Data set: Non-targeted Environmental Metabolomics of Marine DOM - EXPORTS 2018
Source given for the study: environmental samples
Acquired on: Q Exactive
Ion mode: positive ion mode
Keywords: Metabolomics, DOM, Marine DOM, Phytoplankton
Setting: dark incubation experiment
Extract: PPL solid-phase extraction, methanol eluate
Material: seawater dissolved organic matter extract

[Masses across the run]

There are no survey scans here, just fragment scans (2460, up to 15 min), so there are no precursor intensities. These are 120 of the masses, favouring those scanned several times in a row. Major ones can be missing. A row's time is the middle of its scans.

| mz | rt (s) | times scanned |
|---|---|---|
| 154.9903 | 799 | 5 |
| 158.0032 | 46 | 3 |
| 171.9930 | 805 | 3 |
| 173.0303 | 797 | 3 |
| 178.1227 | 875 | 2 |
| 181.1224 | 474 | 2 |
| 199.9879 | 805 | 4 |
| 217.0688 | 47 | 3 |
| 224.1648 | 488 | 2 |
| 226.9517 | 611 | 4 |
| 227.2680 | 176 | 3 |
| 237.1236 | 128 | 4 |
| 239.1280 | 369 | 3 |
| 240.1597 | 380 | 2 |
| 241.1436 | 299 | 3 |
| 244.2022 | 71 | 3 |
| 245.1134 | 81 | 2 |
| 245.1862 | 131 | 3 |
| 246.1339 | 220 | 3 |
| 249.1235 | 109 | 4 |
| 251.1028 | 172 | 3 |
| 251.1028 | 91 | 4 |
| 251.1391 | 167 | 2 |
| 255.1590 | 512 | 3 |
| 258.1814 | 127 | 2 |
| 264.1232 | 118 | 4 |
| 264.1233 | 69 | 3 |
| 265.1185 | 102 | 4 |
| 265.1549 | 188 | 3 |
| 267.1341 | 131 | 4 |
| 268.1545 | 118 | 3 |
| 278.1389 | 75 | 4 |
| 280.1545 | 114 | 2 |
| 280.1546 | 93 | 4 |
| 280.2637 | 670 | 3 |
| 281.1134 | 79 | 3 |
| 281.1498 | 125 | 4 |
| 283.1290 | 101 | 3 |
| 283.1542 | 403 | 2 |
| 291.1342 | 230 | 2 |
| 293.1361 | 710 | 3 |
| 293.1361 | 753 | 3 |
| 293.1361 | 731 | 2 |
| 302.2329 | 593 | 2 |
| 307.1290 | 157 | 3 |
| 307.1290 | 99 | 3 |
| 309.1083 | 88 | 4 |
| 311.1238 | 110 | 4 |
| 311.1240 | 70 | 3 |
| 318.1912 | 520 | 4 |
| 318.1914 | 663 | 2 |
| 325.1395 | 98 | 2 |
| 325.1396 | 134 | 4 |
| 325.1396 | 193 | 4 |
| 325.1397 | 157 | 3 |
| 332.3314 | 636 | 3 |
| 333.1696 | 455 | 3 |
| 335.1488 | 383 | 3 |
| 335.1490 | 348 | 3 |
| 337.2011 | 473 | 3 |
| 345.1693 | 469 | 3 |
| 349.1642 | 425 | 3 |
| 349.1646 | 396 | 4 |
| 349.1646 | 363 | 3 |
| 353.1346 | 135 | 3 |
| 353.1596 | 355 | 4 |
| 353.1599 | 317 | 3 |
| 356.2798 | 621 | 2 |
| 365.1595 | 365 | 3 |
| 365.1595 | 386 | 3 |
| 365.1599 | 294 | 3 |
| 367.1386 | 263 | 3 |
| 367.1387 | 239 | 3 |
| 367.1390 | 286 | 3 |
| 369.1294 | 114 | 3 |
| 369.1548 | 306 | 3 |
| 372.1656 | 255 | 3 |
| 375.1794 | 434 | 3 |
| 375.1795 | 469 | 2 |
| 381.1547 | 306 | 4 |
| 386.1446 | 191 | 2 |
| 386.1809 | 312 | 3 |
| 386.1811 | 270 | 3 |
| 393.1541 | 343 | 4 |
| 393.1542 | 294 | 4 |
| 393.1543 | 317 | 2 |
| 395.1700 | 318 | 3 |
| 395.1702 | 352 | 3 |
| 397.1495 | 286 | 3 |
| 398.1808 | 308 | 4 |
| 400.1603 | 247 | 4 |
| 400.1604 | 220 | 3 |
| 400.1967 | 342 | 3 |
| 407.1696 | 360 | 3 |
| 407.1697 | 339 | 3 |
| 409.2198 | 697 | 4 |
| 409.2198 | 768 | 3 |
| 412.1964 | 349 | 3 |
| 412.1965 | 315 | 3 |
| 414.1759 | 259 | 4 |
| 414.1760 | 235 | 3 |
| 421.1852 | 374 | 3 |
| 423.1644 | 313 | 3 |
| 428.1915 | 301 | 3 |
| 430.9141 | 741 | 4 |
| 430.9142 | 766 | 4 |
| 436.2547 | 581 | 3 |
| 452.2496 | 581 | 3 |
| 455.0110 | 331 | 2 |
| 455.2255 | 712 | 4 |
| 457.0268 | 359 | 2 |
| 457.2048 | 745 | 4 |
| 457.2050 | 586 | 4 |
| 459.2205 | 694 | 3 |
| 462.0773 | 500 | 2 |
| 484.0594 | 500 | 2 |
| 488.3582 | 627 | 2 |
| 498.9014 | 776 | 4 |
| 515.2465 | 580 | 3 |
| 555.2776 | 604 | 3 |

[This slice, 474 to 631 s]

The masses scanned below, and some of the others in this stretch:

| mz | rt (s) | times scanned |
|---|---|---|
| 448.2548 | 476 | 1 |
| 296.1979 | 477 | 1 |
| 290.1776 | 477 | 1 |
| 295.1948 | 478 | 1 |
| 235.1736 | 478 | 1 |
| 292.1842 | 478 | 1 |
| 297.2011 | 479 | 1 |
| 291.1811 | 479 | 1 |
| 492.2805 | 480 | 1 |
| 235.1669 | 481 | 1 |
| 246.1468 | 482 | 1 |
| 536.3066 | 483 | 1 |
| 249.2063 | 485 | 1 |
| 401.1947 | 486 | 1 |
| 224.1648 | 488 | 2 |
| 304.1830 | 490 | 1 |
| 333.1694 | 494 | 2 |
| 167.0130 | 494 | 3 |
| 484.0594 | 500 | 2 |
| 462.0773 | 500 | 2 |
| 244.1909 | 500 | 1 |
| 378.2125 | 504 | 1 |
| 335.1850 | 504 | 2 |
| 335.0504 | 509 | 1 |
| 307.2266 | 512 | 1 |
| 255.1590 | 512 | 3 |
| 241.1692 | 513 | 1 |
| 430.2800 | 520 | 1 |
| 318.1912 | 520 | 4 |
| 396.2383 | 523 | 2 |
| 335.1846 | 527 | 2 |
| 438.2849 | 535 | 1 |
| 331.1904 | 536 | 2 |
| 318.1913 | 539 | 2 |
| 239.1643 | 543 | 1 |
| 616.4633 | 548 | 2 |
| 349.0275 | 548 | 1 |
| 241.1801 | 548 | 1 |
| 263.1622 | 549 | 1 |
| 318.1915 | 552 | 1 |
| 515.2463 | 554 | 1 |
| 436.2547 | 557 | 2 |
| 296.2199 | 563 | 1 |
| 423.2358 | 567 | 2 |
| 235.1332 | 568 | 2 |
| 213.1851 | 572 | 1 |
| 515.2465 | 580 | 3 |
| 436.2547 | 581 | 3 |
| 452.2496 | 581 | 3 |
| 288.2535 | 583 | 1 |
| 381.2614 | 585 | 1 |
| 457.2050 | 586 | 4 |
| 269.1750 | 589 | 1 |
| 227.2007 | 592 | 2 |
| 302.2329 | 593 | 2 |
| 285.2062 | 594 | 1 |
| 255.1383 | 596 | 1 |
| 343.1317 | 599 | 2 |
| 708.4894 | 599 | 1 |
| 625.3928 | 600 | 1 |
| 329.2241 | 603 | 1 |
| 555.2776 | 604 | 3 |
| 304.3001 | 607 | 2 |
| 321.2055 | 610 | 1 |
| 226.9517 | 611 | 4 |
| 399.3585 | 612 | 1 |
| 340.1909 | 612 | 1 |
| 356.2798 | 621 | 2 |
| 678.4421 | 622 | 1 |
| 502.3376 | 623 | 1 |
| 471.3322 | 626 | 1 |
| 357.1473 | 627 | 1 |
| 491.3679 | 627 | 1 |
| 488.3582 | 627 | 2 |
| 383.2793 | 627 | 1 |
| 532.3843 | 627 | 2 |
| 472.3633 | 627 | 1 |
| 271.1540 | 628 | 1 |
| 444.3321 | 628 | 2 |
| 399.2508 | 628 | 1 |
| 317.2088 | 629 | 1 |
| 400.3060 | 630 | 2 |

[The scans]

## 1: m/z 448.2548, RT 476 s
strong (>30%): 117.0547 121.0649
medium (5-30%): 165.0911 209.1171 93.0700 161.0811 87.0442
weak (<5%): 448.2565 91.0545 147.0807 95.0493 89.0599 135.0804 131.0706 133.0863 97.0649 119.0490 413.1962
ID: [M+NH4]+ of C21H34O9, probably COC(=O)COCCOCCOCCOCCOCCOCCOc1ccccc1. (p = 0.72). Class: Phenol ethers.
Fragment ions: 87.0442: C4H7O2+ | 93.0700: C7H9+ | 117.0547: C5H9O3+ (piece *CCOCC(=O)OC) | 121.0649: C8H9O+ (piece *CCOc1ccccc1) | 161.0811: C7H13O4+ (piece *CCOCCOCC(=O)OC) | 165.0911: C10H13O2+ (piece *CCOCCOc1ccccc1) | 209.1171: C12H17O3+ (piece *CCOCCOCCOc1ccccc1) | 448.2565: C21H38NO9+ precursor
Ranked candidates for C21H34O9 [M+NH4]+: 0.72 COC(=O)COCCOCCOCCOCCOCCOCCOc1ccccc1 | 0.28 other

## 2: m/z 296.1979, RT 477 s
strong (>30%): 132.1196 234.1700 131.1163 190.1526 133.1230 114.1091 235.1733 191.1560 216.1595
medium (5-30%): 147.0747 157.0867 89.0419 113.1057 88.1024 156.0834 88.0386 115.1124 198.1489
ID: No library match. No formula scored well.

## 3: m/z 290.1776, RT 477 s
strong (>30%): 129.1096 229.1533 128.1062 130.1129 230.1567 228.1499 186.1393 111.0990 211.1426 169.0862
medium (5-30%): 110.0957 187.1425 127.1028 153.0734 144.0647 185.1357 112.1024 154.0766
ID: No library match. No formula scored well.

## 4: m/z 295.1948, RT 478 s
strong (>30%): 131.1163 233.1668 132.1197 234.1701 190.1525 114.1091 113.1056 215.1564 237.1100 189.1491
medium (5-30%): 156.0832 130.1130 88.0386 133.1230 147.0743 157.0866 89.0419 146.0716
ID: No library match. No formula scored well.

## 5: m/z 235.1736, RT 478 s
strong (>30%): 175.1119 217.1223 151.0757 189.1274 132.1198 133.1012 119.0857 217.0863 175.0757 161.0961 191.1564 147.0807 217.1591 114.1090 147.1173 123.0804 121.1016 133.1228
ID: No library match. No formula scored well. Low-mass fragments fit 133.1228 C7H17O2+.

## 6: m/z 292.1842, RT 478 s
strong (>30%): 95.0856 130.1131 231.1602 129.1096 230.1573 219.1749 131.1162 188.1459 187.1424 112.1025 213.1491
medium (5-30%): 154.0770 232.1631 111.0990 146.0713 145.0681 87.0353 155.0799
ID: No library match. No formula scored well. Low-mass fragments fit 146.0713 C8H8N3+, 95.0856 C7H11+.

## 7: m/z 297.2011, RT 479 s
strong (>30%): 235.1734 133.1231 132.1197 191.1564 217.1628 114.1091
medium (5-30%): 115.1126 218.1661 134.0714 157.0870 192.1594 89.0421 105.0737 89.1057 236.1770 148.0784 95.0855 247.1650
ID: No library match. No formula scored well. Low-mass fragments fit 95.0855 C7H11+.

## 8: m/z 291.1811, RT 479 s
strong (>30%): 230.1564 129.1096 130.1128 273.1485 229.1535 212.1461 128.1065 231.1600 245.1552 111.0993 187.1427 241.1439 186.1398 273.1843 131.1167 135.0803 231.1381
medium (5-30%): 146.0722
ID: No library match. No formula scored well.

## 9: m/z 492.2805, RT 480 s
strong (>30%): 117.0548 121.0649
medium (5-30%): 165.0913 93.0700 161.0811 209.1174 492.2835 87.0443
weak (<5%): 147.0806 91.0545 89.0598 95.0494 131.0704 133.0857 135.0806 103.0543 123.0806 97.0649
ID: Tentatively COC(=O)COCCOCCOCCOCCOCCOCCOCCOc1ccccc1 (C23H38O10, [M+NH4]+). (p = 0.64). Class: Phenol ethers.
Fragment ions: 87.0443: C4H7O2+ | 93.0700: C7H9+ | 117.0548: C5H9O3+ | 121.0649: C8H9O+ | 147.0806: C10H11O+ | 161.0811: C7H13O4+ | 165.0913: C10H13O2+ | 209.1174: C12H17O3+ | 492.2835: C23H42NO10+ precursor
Ranked candidates for C23H38O10 [M+NH4]+: 0.64 COC(=O)COCCOCCOCCOCCOCCOCCOCCOc1ccccc1 | 0.04 O=C(O)CCOCCOCCOCCOCCOCCOCCOCCOc1ccccc1 | 0.32 other

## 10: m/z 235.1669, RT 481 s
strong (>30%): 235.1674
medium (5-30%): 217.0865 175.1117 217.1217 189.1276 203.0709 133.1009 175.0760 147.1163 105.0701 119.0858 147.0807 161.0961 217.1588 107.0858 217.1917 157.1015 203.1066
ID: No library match. No formula scored well.

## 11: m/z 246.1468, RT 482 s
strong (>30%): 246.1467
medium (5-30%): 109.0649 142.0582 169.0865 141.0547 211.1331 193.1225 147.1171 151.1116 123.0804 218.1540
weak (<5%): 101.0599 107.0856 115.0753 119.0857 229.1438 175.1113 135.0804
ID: Best ion formula, uncertain: C13H21NNaO2+. (p = 0.75).
Fragment ions: 101.0599: C5H9O2+ | 107.0856: C8H11+ | 109.0649: C7H9O+ | 115.0753: C6H11O2+ | 119.0857: C9H11+ | 135.0804: C9H11O+ | 147.1171: C11H15+ | 151.1116: C10H15O+ | 175.1113: C12H15O+ | 193.1225: C12H17O2+ | 229.1438: C13H20NNaO+• | 246.1467: C13H21NNaO2+ precursor

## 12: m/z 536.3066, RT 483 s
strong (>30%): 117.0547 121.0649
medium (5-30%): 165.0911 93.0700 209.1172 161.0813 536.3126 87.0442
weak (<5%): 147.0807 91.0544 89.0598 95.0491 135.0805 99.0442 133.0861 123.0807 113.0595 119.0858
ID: Tentatively COC(=O)COCCOCCOCCOCCOCCOCCOCCOCCOc1ccccc1 (C25H42O11, [M+NH4]+). (p = 0.57). Class: Phenol ethers.
Fragment ions: 87.0442: C4H7O2+ | 93.0700: C7H9+ | 117.0547: C5H9O3+ | 121.0649: C8H9O+ | 147.0807: C10H11O+ | 161.0813: C7H13O4+ | 165.0911: C10H13O2+ | 209.1172: C12H17O3+ | 536.3126: C25H46NO11+ precursor
Ranked candidates for C25H42O11 [M+NH4]+: 0.57 COC(=O)COCCOCCOCCOCCOCCOCCOCCOCCOc1ccccc1 | 0.08 O=C(O)CCOCCOCCOCCOCCOCCOCCOCCOCCOc1ccccc1 | 0.35 other

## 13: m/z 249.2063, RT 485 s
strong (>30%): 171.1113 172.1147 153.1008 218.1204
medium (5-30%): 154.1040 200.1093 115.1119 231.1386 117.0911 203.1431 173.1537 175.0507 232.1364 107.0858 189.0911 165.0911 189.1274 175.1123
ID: The ion is C13H29O4+. This scan alone may not settle the call. Some main peaks are unassigned, so the spectrum may be mixed.

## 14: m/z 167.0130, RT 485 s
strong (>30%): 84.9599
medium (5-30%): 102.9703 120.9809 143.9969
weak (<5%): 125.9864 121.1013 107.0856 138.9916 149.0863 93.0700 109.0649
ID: Likely inorganic or metal-containing ion. (p = 0.80)

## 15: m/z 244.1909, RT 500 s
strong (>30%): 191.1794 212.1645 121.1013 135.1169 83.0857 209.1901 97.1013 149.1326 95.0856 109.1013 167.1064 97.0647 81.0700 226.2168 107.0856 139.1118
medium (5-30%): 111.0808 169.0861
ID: C13H26NO3+; most likely C13H25NO3 as [M+H]+. No structure assigned. (p = 0.92).
Fragment ions: 81.0700: C6H9+ | 83.0857: C6H11+ | 95.0856: C7H11+ | 97.0647: C6H9O+ | 97.1013: C7H13+ | 107.0856: C8H11+ | 109.1013: C8H13+ | 111.0808: C7H11O+ | 121.1013: C9H13+ | 135.1169: C10H15+ | 139.1118: C9H15O+ | 149.1326: C11H17+ | 167.1064: C10H15O2+ | 212.1645: C12H22NO2+

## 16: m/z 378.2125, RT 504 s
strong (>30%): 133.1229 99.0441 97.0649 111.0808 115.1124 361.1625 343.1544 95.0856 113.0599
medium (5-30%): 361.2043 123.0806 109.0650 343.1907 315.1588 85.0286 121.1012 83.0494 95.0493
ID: Best ion formula, uncertain: C17H32NO8+. (p = 0.57).
Fragment ions: 83.0494: C5H7O+ | 85.0286: C4H5O2+ | 95.0493: C6H7O+ | 95.0856: C7H11+ | 97.0649: C6H9O+ | 99.0441: C5H7O2+ | 109.0650: C7H9O+ | 111.0808: C7H11O+ | 113.0599: C6H9O2+ | 115.1124: C7H15O+ | 121.1012: C9H13+ | 133.1229: C7H17O2+

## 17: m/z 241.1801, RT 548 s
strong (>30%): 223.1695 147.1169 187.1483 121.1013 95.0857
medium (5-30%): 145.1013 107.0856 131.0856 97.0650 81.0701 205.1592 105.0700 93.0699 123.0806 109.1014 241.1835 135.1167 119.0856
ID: A weak lead: FA 14:2;O, C14H24O3, [M+H]+. (p = 0.51).
Fragment ions: 81.0701: C6H9+ | 93.0699: C7H9+ | 95.0857: C7H11+ | 97.0650: C6H9O+ | 105.0700: C8H9+ | 107.0856: C8H11+ | 109.1014: C8H13+ | 119.0856: C9H11+ | 121.1013: C9H13+ | 131.0856: C10H11+ | 135.1167: C10H15+ | 145.1013: C11H13+ | 147.1169: C11H15+ | 187.1483: C14H19+ | 205.1592: C14H21O+ | 223.1695: C14H23O2+

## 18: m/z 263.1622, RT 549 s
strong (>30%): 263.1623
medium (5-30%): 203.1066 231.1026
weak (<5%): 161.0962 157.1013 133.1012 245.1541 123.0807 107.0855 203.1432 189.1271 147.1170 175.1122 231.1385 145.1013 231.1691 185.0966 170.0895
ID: Appears at about the same time as scan 17, and the two masses fit one molecule, C14H24O3, as [M+H]+ there and [M+Na]+ here. That would make the ion C14H24NaO3+.
Fragment ions: 107.0855: C8H11+ | 133.1012: C10H13+ | 145.1013: C11H13+ | 147.1170: C11H15+ | 157.1013: C12H13+ | 161.0962: C11H13O+ | 175.1122: C12H15O+ | 189.1271: C13H17O+ | 203.1432: C14H19O+ | 263.1623: C14H24NaO3+ precursor

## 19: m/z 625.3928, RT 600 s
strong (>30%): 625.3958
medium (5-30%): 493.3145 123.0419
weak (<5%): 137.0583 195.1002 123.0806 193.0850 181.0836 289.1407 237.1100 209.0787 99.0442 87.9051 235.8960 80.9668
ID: C32H58NaO10+; most likely C32H58O10 as [M+Na]+. No structure assigned. This ion alone may not settle the call. (p = 0.81).
Fragment ions: 99.0442: C5H7O2+ | 123.0419: C5H8NaO2+ | 137.0583: C6H10NaO2+ | 181.0836: C8H14NaO3+ | 195.1002: C9H16NaO3+ | 209.0787: C9H14NaO4+ | 237.1100: C11H18NaO4+ | 289.1407: C15H22NaO4+ | 493.3145: C26H46NaO7+ | 625.3958: C32H58NaO10+ precursor

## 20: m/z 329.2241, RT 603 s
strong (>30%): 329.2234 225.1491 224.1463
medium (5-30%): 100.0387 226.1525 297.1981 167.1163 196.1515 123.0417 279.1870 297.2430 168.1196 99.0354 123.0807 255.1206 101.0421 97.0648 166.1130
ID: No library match. No formula scored well. Mass differences fit CH4O to 297.1981. Low-mass fragments fit 97.0648 C6H9O+.

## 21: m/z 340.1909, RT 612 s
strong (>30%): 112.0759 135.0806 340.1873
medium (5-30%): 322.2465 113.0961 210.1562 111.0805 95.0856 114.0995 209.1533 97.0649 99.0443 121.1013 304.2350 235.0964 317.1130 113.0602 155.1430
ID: Best ion formula, uncertain: C21H26NO3+. (p = 0.68).
Fragment ions: 95.0856: C7H11+ | 97.0649: C6H9O+ | 99.0443: C5H7O2+ | 111.0805: C7H11O+ | 112.0759: C6H10NO+ | 113.0602: C6H9O2+ | 113.0961: C7H13O+ | 121.1013: C9H13+ | 135.0806: C9H11O+ | 155.1430: C10H19O+ | 209.1533: C13H21O2+ | 340.1873: C21H26NO3+ precursor

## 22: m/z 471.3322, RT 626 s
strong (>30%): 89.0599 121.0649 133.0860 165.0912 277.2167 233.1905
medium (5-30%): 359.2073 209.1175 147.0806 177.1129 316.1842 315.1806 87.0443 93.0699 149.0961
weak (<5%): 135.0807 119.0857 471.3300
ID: [M+H]+ of C26H46O7, probably CC(C)(C)CC(C)(C)c1ccc(OCCOCCOCCOCCOCCOCCO)cc1. (p = 0.71). Class: Benzene and substituted derivatives.
Fragment ions: 87.0443: C4H7O2+ | 93.0699: C7H9+ | 121.0649: C8H9O+ | 147.0806: C10H11O+ | 149.0961: C10H13O+ | 165.0912: C10H13O2+ | 209.1175: C12H17O3+ | 233.1905: C16H25O+ (piece *CCOc1ccc(C(C)(C)CC(C)(C)C)cc1) | 277.2167: C18H29O2+ (piece *CCOCCOc1ccc(C(C)(C)CC(C)(C)C)cc1) | 315.1806: C16H27O6+ | 359.2073: C18H31O7+ (piece *c1ccc(OCCOCCOCCOCCOCCOCCO)cc1) | 471.3300: C26H47O7+ precursor
Ranked candidates for C26H46O7 [M+H]+: 0.71 CC(C)(C)CC(C)(C)c1ccc(OCCOCCOCCOCCOCCOCCO)cc1 | 0.29 other

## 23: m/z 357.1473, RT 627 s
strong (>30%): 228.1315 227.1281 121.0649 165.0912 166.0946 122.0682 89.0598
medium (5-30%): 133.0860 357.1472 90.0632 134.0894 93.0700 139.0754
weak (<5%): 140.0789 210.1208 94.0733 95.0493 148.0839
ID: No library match. No formula scored well. Low-mass fragments fit 165.0912 C10H13O2+, 139.0754 C8H11O2+, 133.0860 C6H13O3+, 121.0649 C8H9O+, 93.0700 C7H9+, 89.0598 C4H9O2+. Possible markers: 133.0860 (polyethylene glycol unit), 89.0598 (polyethylene glycol unit).

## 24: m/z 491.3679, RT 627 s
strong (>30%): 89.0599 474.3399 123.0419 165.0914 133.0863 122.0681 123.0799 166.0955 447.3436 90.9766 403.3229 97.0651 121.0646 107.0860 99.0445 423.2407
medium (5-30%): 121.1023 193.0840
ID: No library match. No formula scored well. Low-mass fragments fit 165.0914 C10H13O2+, 133.0863 C6H13O3+, 121.0646 C8H9O+, 107.0860 C8H11+, 99.0445 C5H7O2+, 97.0651 C6H9O+, 89.0599 C4H9O2+. Possible markers: 133.0863 (polyethylene glycol unit), 89.0599 (polyethylene glycol unit).

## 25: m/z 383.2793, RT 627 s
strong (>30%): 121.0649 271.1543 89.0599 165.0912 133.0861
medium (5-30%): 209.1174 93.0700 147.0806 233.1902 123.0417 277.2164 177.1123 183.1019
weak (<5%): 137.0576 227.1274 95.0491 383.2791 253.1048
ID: [M+H]+ of C22H38O5, probably Triton X-45(n=4), CC(C)(C)CC(C)(C)c1ccc(OCCOCCOCCOCCO)cc1. (p = 0.76). Class: Benzene and substituted derivatives.
Fragment ions: 93.0700: C7H9+ | 121.0649: C8H9O+ | 147.0806: C10H11O+ | 165.0912: C10H13O2+ | 183.1019: C10H15O3+ | 209.1174: C12H17O3+ | 227.1274: C12H19O4+ | 233.1902: C16H25O+ (piece *CCOc1ccc(C(C)(C)CC(C)(C)C)cc1) | 271.1543: C14H23O5+ (piece *c1ccc(OCCOCCOCCOCCO)cc1) | 277.2164: C18H29O2+ (piece *CCOCCOc1ccc(C(C)(C)CC(C)(C)C)cc1) | 383.2791: C22H39O5+ precursor
Ranked candidates for C22H38O5 [M+H]+: 0.76 Triton X-45(n=4), CC(C)(C)CC(C)(C)c1ccc(OCCOCCOCCOCCO)cc1 | 0.24 other

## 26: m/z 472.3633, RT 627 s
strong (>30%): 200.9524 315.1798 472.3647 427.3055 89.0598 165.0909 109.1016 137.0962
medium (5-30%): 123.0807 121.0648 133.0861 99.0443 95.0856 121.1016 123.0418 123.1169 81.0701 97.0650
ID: C26H50NO6+; most likely C26H46O6 as [M+NH4]+. No structure assigned. (p = 0.91). Class: Benzene and substituted derivatives. This scan alone may not settle the call.
Fragment ions: 81.0701: C6H9+ | 95.0856: C7H11+ | 97.0650: C6H9O+ | 99.0443: C5H7O2+ | 109.1016: C8H13+ | 121.0648: C8H9O+ | 121.1016: C9H13+ | 123.1169: C9H15+ | 137.0962: C9H13O+ | 165.0909: C10H13O2+ | 315.1798: C16H27O6+ | 427.3055: C24H43O6+ | 472.3647: C26H50NO6+ precursor
Ranked candidates for C26H46O6 [M+NH4]+: 0.45 CCOCCOCCOCCOCCOCCOc1ccc(C(C)(C)CC(C)(C)C)cc1 | 0.55 other

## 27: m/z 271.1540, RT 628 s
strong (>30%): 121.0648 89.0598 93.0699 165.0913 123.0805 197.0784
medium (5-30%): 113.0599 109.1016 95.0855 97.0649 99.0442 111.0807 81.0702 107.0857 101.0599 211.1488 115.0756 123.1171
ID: Best ion formula, uncertain: C14H23O5+. Possibly formed in the source. (p = 0.81).
Fragment ions: 81.0702: C6H9+ | 89.0598: C4H9O2+ | 93.0699: C7H9+ | 95.0855: C7H11+ | 97.0649: C6H9O+ | 99.0442: C5H7O2+ | 101.0599: C5H9O2+ | 107.0857: C8H11+ | 109.1016: C8H13+ | 111.0807: C7H11O+ | 113.0599: C6H9O2+ | 115.0756: C6H11O2+ | 121.0648: C8H9O+ | 123.1171: C9H15+ | 165.0913: C10H13O2+

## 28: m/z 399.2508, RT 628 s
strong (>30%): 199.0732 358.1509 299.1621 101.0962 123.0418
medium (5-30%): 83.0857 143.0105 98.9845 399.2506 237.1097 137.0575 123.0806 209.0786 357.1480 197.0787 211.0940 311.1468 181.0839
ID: Tentatively Tri(butoxyethyl)phosphate, CCCCOCCOP(=O)(OCCOCCCC)OCCOCCCC (C18H39O7P, [M+H]+). This scan alone may not settle the call. (p = 0.58).
Fragment ions: 83.0857: C6H11+ | 98.9845: H4O4P+ | 101.0962: C6H13O+ | 143.0105: C2H8O5P+ | 199.0732: C6H16O5P+ | 299.1621: C12H28O6P+ | 399.2506: C18H40O7P+ precursor
Ranked candidates for C18H39O7P [M+H]+: 0.58 Tri(butoxyethyl)phosphate, CCCCOCCOP(=O)(OCCOCCCC)OCCOCCCC | 0.03 tris[1-(2-methylpropoxy)ethyl] phosphate, CC(C)COC(C)OP(=O)(OC(C)OCC(C)C)OC(C)OCC(C)C | 0.39 other

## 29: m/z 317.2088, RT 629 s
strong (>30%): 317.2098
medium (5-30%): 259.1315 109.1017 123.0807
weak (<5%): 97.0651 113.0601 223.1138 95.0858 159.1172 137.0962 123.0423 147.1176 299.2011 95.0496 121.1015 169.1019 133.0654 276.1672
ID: Best ion formula, uncertain: C18H30NaO3+. (p = 0.54).
Fragment ions: 95.0496: C6H7O+ | 95.0858: C7H11+ | 97.0651: C6H9O+ | 109.1017: C8H13+ | 113.0601: C6H9O2+ | 121.1015: C9H13+ | 123.0423: C5H8NaO2+ | 133.0654: C9H9O+ | 137.0962: C9H13O+ | 147.1176: C11H15+ | 159.1172: C12H15+ | 169.1019: C13H13+ | 259.1315: C14H20NaO3+ | 317.2098: C18H30NaO3+ precursor

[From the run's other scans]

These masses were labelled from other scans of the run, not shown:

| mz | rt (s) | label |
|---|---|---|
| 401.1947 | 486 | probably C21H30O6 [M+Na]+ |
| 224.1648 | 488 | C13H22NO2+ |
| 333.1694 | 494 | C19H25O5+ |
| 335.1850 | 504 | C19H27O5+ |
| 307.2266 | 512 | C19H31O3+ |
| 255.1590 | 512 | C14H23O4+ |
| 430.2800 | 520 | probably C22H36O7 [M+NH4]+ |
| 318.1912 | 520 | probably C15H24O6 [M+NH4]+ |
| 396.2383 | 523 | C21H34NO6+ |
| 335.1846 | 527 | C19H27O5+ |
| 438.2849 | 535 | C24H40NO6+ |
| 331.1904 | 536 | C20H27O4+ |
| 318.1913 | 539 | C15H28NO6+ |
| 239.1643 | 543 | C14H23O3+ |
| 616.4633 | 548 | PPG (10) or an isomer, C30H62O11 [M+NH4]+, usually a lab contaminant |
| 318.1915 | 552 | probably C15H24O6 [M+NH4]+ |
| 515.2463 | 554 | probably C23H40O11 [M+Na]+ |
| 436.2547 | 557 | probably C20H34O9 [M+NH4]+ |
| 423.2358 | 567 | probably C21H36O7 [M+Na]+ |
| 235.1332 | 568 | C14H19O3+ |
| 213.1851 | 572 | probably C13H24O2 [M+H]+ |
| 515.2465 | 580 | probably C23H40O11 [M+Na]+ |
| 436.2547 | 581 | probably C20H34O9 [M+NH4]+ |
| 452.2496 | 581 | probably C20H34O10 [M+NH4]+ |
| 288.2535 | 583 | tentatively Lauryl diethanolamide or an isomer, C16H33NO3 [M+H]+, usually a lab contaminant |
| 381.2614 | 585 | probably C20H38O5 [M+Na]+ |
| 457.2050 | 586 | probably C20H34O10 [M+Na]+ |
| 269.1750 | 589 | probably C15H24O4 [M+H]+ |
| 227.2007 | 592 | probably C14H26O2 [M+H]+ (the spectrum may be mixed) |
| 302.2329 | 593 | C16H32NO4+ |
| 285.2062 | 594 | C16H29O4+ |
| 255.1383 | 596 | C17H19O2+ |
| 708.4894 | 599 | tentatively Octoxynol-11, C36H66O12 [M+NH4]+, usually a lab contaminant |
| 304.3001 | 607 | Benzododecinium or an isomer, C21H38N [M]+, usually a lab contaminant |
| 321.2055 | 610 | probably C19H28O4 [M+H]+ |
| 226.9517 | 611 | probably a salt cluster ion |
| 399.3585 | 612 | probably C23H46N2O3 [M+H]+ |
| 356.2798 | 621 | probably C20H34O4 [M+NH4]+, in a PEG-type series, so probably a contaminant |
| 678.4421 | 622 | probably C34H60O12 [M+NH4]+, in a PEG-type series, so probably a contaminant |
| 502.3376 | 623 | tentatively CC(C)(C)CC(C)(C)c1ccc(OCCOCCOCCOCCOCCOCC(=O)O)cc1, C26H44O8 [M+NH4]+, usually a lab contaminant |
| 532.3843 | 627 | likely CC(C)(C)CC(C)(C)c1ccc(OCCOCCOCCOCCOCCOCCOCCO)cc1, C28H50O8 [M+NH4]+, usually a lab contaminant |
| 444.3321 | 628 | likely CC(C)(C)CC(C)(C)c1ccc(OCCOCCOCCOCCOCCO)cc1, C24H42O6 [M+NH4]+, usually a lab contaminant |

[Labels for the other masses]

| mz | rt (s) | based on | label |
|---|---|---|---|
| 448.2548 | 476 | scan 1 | likely COC(=O)COCCOCCOCCOCCOCCOCCOc1ccccc1, C21H34O9 [M+NH4]+, usually a lab contaminant |
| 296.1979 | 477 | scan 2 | unknown |
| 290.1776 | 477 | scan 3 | unknown |
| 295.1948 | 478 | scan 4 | unknown |
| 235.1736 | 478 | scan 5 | unknown |
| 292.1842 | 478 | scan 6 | unknown |
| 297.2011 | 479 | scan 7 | unknown |
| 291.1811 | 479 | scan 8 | unknown |
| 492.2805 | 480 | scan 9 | tentatively COC(=O)COCCOCCOCCOCCOCCOCCOCCOc1ccccc1, C23H38O10 [M+NH4]+, usually a lab contaminant |
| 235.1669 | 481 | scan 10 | unknown |
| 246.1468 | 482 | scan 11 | tentatively C13H21NNaO2+ |
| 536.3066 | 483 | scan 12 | tentatively COC(=O)COCCOCCOCCOCCOCCOCCOCCOCCOc1ccccc1, C25H42O11 [M+NH4]+, usually a lab contaminant |
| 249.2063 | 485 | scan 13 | probably C13H29O4+ (the spectrum may be mixed) |
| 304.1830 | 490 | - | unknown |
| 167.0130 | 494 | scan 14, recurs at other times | probably an inorganic or metal-containing ion (perhaps background, or a peak's tail) |
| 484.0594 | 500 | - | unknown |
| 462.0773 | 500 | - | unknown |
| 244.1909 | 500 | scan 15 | probably C13H25NO3 [M+H]+ |
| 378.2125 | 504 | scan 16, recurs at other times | tentatively C17H32NO8+ (perhaps background, or a peak's tail) |
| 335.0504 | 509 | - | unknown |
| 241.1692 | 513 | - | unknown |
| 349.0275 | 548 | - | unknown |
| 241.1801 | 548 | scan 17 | tentatively FA 14:2;O, C14H24O3 [M+H]+ |
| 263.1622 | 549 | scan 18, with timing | probably [M+Na]+ of the molecule that gives 241.1801 (tentatively FA 14:2;O) |
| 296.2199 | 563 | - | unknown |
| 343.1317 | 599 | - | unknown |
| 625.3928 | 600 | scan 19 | probably C32H58O10 [M+Na]+ |
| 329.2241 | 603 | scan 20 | unknown |
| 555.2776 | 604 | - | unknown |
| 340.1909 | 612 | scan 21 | tentatively C21H26NO3+ |
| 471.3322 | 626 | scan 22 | likely CC(C)(C)CC(C)(C)c1ccc(OCCOCCOCCOCCOCCOCCO)cc1, C26H46O7 [M+H]+, usually a lab contaminant |
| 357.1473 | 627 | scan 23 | unknown |
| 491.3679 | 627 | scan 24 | unknown |
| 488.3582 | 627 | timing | probably [M+NH4]+ of the molecule that gives 471.3322 (C26H46O7), usually a lab contaminant |
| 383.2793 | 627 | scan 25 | likely Triton X-45(n=4), C22H38O5 [M+H]+, usually a lab contaminant |
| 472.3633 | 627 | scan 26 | probably C26H46O6 [M+NH4]+ |
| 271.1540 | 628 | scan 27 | tentatively C14H23O5+ |
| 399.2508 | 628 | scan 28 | tentatively Tri(butoxyethyl)phosphate, C18H39O7P [M+H]+, usually a lab contaminant |
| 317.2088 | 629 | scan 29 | tentatively C18H30NaO3+ |
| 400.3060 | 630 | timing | probably [M+NH4]+ of the molecule that gives 383.2793 (likely Triton X-45(n=4)), usually a lab contaminant |

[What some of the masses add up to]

- At 548 s, 2 masses probably come from one molecule, tentatively FA 14:2;O (C14H24O3): 241.1801 [M+H]+ and 263.1622 [M+Na]+.
- At 626 s, 2 masses probably come from one molecule, likely CC(C)(C)CC(C)(C)c1ccc(OCCOCCOCCOCCOCCOCCO)cc1 (C26H46O7), usually a lab contaminant: 471.3322 [M+H]+ and 488.3582 [M+NH4]+.
- At 627 s, 2 masses probably come from one molecule, likely Triton X-45(n=4) (C22H38O5), usually a lab contaminant: 383.2793 [M+H]+ and 400.3060 [M+NH4]+.